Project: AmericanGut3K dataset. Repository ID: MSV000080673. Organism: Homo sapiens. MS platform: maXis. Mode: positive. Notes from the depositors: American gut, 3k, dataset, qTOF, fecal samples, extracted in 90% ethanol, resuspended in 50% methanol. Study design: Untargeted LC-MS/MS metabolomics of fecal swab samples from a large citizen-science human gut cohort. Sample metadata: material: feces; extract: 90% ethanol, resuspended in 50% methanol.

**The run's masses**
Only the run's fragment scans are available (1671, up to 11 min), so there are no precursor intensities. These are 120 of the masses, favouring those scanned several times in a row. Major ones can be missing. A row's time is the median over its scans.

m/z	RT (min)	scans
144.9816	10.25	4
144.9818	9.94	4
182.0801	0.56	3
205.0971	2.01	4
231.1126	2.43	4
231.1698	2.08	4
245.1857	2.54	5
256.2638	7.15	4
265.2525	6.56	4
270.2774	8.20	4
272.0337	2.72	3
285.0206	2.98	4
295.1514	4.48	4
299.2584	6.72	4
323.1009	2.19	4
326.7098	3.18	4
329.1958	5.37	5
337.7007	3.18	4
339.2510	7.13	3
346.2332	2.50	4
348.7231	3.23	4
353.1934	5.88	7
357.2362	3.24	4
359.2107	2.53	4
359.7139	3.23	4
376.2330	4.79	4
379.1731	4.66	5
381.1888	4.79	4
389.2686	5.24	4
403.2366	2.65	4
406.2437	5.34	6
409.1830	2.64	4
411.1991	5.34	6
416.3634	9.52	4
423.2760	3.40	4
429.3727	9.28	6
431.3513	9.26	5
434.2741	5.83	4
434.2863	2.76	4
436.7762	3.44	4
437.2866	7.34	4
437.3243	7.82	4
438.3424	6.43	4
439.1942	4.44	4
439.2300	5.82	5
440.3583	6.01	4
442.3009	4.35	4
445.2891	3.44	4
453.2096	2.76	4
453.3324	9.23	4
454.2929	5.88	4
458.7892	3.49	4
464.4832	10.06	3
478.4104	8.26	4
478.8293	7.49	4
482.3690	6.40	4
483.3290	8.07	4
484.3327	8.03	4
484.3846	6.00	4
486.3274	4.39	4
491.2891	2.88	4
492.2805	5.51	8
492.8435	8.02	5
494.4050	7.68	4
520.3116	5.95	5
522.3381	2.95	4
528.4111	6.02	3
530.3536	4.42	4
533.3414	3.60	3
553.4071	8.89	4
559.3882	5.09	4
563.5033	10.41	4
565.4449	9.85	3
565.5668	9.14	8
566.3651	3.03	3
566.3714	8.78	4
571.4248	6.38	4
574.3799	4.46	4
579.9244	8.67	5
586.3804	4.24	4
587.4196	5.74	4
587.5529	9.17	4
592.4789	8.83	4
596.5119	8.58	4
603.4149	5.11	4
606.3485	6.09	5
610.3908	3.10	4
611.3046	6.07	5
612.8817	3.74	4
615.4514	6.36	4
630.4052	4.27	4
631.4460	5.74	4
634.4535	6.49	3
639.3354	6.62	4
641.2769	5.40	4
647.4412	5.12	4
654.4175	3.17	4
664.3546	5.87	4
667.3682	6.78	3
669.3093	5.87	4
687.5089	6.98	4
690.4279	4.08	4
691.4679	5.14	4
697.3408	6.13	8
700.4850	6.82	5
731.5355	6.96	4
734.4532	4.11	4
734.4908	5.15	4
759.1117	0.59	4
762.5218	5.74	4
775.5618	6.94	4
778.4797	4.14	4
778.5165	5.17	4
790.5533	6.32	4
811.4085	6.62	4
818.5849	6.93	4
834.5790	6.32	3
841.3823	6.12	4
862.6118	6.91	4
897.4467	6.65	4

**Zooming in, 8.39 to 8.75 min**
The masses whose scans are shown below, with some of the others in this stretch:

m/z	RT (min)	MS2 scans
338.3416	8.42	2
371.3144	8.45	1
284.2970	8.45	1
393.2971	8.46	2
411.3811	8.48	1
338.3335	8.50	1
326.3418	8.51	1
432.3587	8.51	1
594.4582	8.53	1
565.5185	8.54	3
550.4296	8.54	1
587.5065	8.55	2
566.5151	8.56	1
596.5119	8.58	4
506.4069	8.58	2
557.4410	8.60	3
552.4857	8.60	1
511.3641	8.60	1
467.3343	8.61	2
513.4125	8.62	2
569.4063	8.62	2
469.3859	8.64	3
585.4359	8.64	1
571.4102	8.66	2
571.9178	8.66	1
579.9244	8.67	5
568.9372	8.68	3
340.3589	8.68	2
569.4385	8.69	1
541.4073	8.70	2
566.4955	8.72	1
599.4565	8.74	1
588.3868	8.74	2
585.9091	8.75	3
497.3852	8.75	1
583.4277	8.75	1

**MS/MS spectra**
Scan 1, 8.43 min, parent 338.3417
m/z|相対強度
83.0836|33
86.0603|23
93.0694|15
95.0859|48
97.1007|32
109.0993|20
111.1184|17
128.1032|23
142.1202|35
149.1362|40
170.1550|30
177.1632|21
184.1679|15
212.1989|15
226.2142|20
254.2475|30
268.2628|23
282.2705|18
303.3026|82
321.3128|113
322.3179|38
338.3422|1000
Tentatively the lipid FA 22:1 amide (C22H43NO, [M+H]+). A better scan would help confirm this.
Annotated peaks: 338.3422 precursor | 321.3128 C22H41O+ (NH3 lost) | 303.3026 C22H39+ (H2O + NH3 lost) | 268.2628 C17H34NO+ (C5H10 lost) | 254.2475 C16H32NO+ (C6H12 lost) | 177.1632 C13H21+ | 97.1007 C7H13+ | 95.0859 C7H11+ | 93.0694 C7H9+ | 86.0603 C4H8NO+

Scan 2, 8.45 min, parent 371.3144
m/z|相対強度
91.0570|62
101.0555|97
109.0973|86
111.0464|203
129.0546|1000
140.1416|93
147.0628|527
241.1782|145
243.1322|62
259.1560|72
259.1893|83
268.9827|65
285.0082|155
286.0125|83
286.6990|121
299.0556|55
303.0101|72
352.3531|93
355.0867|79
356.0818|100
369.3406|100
The ion is C22H43O4+. A better scan would help confirm this.
Annotated peaks: 259.1893 C14H27O4+ | 241.1782 C14H25O3+ | 129.0546 C6H9O3+

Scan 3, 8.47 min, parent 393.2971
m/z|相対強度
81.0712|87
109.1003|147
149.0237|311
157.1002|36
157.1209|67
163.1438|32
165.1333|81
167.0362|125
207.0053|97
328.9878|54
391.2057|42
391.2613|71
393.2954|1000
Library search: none. No confident formula. Low-mass fragments fit 157.1002 C12H13+, 109.1003 C8H13+.

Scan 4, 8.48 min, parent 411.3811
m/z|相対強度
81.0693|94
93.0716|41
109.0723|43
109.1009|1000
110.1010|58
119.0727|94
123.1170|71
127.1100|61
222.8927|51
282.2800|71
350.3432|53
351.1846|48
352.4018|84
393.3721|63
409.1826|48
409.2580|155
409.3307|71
Ion formula probably C26H51O3+. A better scan would help confirm this.
Ranked candidates for C26H50O3 [M+H]+: 4-(oxolan-2-yl)butan-2-yl octadecanoate, CCCCCCCCCCCCCCCCCC(=O)OC(C)CCC1CCCO1 (0.13) | 6-(oxiran-2-yl)hexyl octadecanoate, CCCCCCCCCCCCCCCCCC(=O)OCCCCCCC1CO1 (0.04) | not listed (0.83)
Annotated peaks: 393.3721 C26H49O2+ (H2O lost) | 123.1170 C9H15+ | 109.1009 C8H13+ | 81.0693 C6H9+

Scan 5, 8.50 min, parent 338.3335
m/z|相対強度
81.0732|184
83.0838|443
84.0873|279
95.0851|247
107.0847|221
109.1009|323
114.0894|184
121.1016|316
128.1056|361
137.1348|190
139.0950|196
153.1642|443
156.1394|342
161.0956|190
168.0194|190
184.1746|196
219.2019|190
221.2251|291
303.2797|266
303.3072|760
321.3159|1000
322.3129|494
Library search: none. No confident formula. Low-mass fragments fit 121.1016 C9H13+, 109.1009 C8H13+, 107.0847 C8H11+, 95.0851 C7H11+.

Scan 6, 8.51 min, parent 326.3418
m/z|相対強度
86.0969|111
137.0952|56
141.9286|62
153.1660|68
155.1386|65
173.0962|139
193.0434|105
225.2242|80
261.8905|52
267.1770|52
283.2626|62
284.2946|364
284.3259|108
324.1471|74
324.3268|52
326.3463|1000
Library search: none. Ranked ion formulas (unconfirmed): C21H44NO+, score 0.68. If right, neutral C21H43NO, [M+H]+. If C21H44NO+: fragment formulas: 284.2946 C18H38NO+, 86.0969 C5H12N+. Losses from the precursor: C3H6 to 284.2946.

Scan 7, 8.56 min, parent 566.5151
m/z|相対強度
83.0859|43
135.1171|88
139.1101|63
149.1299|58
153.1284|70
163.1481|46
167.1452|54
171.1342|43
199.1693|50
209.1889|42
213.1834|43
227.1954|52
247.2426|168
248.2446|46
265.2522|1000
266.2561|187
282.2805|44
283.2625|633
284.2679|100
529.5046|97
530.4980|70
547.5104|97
Likely formula C35H64O4 ([M+NH4]+, ion C35H68NO4+). Likely class: Fatty Acyls.
Ranked candidates for C35H64O4 [M+NH4]+: 9-nonanoyloxyhexacosa-15,18-dienoic acid, CCCCCCCC=CCC=CCCCCCC(CCCCCCCC(=O)O)OC(=O)CCCCCCCC (0.20) | 9-undecanoyloxytetracosa-13,16-dienoic acid, CCCCCCCC=CCC=CCCCC(CCCCCCCC(=O)O)OC(=O)CCCCCCCCCC (0.16) | not listed (0.64)
Annotated peaks: 283.2625 C18H35O2+ | 265.2522 C18H33O+ | 247.2426 C18H31+ | 213.1834 C13H25O2+ | 209.1889 C14H25O+ | 199.1693 C12H23O2+ | 163.1481 C12H19+ | 135.1171 C10H15+ | 83.0859 C6H11+

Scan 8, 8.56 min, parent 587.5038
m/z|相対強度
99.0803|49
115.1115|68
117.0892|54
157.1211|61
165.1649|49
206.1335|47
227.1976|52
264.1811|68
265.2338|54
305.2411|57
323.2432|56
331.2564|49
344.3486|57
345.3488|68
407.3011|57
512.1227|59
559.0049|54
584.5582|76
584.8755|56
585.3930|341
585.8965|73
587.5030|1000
Ion formula probably C36H68NaO4+. Another ion of the same compound would help confirm this.

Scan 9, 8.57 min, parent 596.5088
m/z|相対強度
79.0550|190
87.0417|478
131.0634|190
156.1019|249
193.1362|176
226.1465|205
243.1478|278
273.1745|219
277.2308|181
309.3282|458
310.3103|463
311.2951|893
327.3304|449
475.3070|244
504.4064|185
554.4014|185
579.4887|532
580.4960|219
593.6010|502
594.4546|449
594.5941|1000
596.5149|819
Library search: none. No confident formula. Low-mass fragments fit 156.1019 C8H14NO2+, 79.0550 C6H7+.

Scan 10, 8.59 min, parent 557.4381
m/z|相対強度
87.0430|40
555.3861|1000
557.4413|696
Ion formula probably C30H62NaO7+. Another ion of the same compound would help confirm this.

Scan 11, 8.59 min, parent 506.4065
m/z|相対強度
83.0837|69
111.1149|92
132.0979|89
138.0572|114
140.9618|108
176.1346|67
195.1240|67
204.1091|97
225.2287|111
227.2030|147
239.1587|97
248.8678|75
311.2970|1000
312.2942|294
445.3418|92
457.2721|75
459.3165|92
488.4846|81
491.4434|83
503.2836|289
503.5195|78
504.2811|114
Ion formula probably C27H56NO7+. A better scan would help confirm this.

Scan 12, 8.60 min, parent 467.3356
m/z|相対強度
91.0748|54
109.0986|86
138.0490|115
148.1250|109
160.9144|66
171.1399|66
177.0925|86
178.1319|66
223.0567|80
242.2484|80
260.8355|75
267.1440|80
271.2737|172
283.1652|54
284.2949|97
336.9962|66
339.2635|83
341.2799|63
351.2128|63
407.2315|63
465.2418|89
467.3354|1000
Ion formula probably C27H47O6+. A better scan would help confirm this.

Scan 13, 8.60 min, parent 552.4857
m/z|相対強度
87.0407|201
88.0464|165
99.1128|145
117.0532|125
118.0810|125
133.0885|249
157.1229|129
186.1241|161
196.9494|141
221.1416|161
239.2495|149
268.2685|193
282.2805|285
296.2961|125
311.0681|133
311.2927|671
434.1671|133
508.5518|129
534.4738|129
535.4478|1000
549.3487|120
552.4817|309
Ion formula probably C30H66NO7+. A better scan would help confirm this.

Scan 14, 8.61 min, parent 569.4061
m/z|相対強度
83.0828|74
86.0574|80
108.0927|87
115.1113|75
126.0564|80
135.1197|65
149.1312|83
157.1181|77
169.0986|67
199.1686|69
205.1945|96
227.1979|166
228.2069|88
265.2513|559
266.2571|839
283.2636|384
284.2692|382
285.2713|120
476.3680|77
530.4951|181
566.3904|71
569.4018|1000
Ion formula probably C30H58NaO8+. A better scan would help confirm this.
Annotated peaks: 569.4018 precursor | 283.2636 C18H35O2+ | 205.1945 C15H25+ | 199.1686 C12H23O2+ | 149.1312 C11H17+ | 115.1113 C7H15O+

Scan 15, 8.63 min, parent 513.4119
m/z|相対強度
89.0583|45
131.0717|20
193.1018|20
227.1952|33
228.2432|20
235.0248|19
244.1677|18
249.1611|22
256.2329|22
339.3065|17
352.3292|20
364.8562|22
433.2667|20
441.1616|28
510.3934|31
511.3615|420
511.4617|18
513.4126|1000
Ion formula probably C28H58NaO6+. Another ion of the same compound would help confirm this.

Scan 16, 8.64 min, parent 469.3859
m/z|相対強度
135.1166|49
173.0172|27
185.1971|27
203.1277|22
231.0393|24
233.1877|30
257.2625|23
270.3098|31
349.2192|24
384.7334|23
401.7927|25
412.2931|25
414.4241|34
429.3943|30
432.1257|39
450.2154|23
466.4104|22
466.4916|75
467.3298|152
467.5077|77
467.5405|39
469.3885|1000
Ion formula probably C26H54NaO5+. Another ion of the same compound would help confirm this.

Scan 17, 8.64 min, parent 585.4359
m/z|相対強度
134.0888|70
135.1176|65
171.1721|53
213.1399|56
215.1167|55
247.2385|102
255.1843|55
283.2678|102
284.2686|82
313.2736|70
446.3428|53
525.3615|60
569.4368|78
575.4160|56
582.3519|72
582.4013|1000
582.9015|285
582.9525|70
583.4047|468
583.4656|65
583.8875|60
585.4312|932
Ion formula probably C33H61O8+. A better scan would help confirm this. Some main peaks are unassigned, so the spectrum may be mixed.

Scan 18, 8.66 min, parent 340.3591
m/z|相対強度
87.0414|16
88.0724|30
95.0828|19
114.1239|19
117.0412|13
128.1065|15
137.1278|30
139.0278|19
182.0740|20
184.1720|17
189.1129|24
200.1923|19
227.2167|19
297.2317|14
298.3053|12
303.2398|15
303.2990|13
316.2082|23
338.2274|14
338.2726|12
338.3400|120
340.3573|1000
Ion formula probably C22H46NO+. A better scan would help confirm this.

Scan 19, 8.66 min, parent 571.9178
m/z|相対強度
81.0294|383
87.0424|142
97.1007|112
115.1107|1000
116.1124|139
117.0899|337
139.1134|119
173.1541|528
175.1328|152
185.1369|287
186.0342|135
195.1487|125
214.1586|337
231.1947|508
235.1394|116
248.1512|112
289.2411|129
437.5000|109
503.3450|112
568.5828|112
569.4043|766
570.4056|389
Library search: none. No confident formula. Low-mass fragments fit 173.1541 C10H21O2+, 97.1007 C7H13+.

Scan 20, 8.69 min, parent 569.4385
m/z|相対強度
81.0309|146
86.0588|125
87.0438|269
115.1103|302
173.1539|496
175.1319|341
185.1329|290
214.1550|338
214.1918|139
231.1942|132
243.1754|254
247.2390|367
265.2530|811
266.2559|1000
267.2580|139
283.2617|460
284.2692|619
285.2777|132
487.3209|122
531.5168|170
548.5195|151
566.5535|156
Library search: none. No confident formula. Low-mass fragments fit 173.1539 C10H21O2+, 87.0438 C4H7O2+, 86.0588 C4H8NO+.

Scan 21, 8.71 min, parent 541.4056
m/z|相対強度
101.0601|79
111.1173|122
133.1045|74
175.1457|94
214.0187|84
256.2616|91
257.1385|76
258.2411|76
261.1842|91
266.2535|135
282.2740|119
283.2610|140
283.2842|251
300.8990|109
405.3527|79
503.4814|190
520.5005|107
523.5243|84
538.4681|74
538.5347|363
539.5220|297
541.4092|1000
Ion formula probably C29H58NaO7+. Another ion of the same compound would help confirm this. Some main peaks are unassigned, so the spectrum may be mixed.

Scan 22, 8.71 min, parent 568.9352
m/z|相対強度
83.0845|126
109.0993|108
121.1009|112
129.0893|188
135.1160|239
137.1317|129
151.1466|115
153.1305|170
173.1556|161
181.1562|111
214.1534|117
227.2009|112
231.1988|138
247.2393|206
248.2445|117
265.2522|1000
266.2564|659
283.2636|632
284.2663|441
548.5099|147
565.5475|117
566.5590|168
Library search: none. No confident formula. Low-mass fragments fit 137.1317 C10H17+, 135.1160 C10H15+, 121.1009 C9H13+, 83.0845 C6H11+.

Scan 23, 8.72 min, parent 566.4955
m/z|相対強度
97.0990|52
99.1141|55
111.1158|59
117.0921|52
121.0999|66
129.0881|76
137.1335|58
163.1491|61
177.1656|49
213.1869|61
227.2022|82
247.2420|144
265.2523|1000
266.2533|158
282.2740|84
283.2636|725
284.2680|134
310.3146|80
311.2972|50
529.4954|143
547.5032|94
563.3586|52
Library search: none. Ranked ion formulas (unconfirmed): C38H64NO2+, score 0.28. Low-mass fragments fit 111.1158 C8H15+.

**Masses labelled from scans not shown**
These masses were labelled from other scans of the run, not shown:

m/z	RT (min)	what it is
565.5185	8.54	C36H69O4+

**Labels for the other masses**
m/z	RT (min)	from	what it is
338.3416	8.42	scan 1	tentatively FA 22:1 amide, C22H43NO [M+H]+, usually a lab contaminant
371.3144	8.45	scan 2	probably C22H43O4+
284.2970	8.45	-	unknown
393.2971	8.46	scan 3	unknown
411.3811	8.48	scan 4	tentatively C26H51O3+
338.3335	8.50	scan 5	unknown
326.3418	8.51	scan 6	unknown
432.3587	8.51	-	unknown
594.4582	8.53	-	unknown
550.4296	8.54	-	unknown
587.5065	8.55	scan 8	tentatively C36H68NaO4+
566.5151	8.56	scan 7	probably C35H64O4 [M+NH4]+
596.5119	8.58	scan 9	unknown
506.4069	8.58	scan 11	tentatively C27H56NO7+
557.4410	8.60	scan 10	tentatively C30H62NaO7+
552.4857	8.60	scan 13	tentatively C30H66NO7+
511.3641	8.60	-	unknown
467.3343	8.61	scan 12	tentatively C27H47O6+
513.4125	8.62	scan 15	tentatively C28H58NaO6+
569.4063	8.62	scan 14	tentatively C30H58NaO8+
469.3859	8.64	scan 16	tentatively C26H54NaO5+
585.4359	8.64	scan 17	tentatively C33H61O8+ (the spectrum may be mixed)
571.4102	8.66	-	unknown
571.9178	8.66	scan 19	unknown
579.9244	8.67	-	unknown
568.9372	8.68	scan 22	unknown
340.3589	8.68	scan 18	tentatively C22H46NO+
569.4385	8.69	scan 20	unknown
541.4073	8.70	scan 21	tentatively C29H58NaO7+ (the spectrum may be mixed)
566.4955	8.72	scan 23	unknown
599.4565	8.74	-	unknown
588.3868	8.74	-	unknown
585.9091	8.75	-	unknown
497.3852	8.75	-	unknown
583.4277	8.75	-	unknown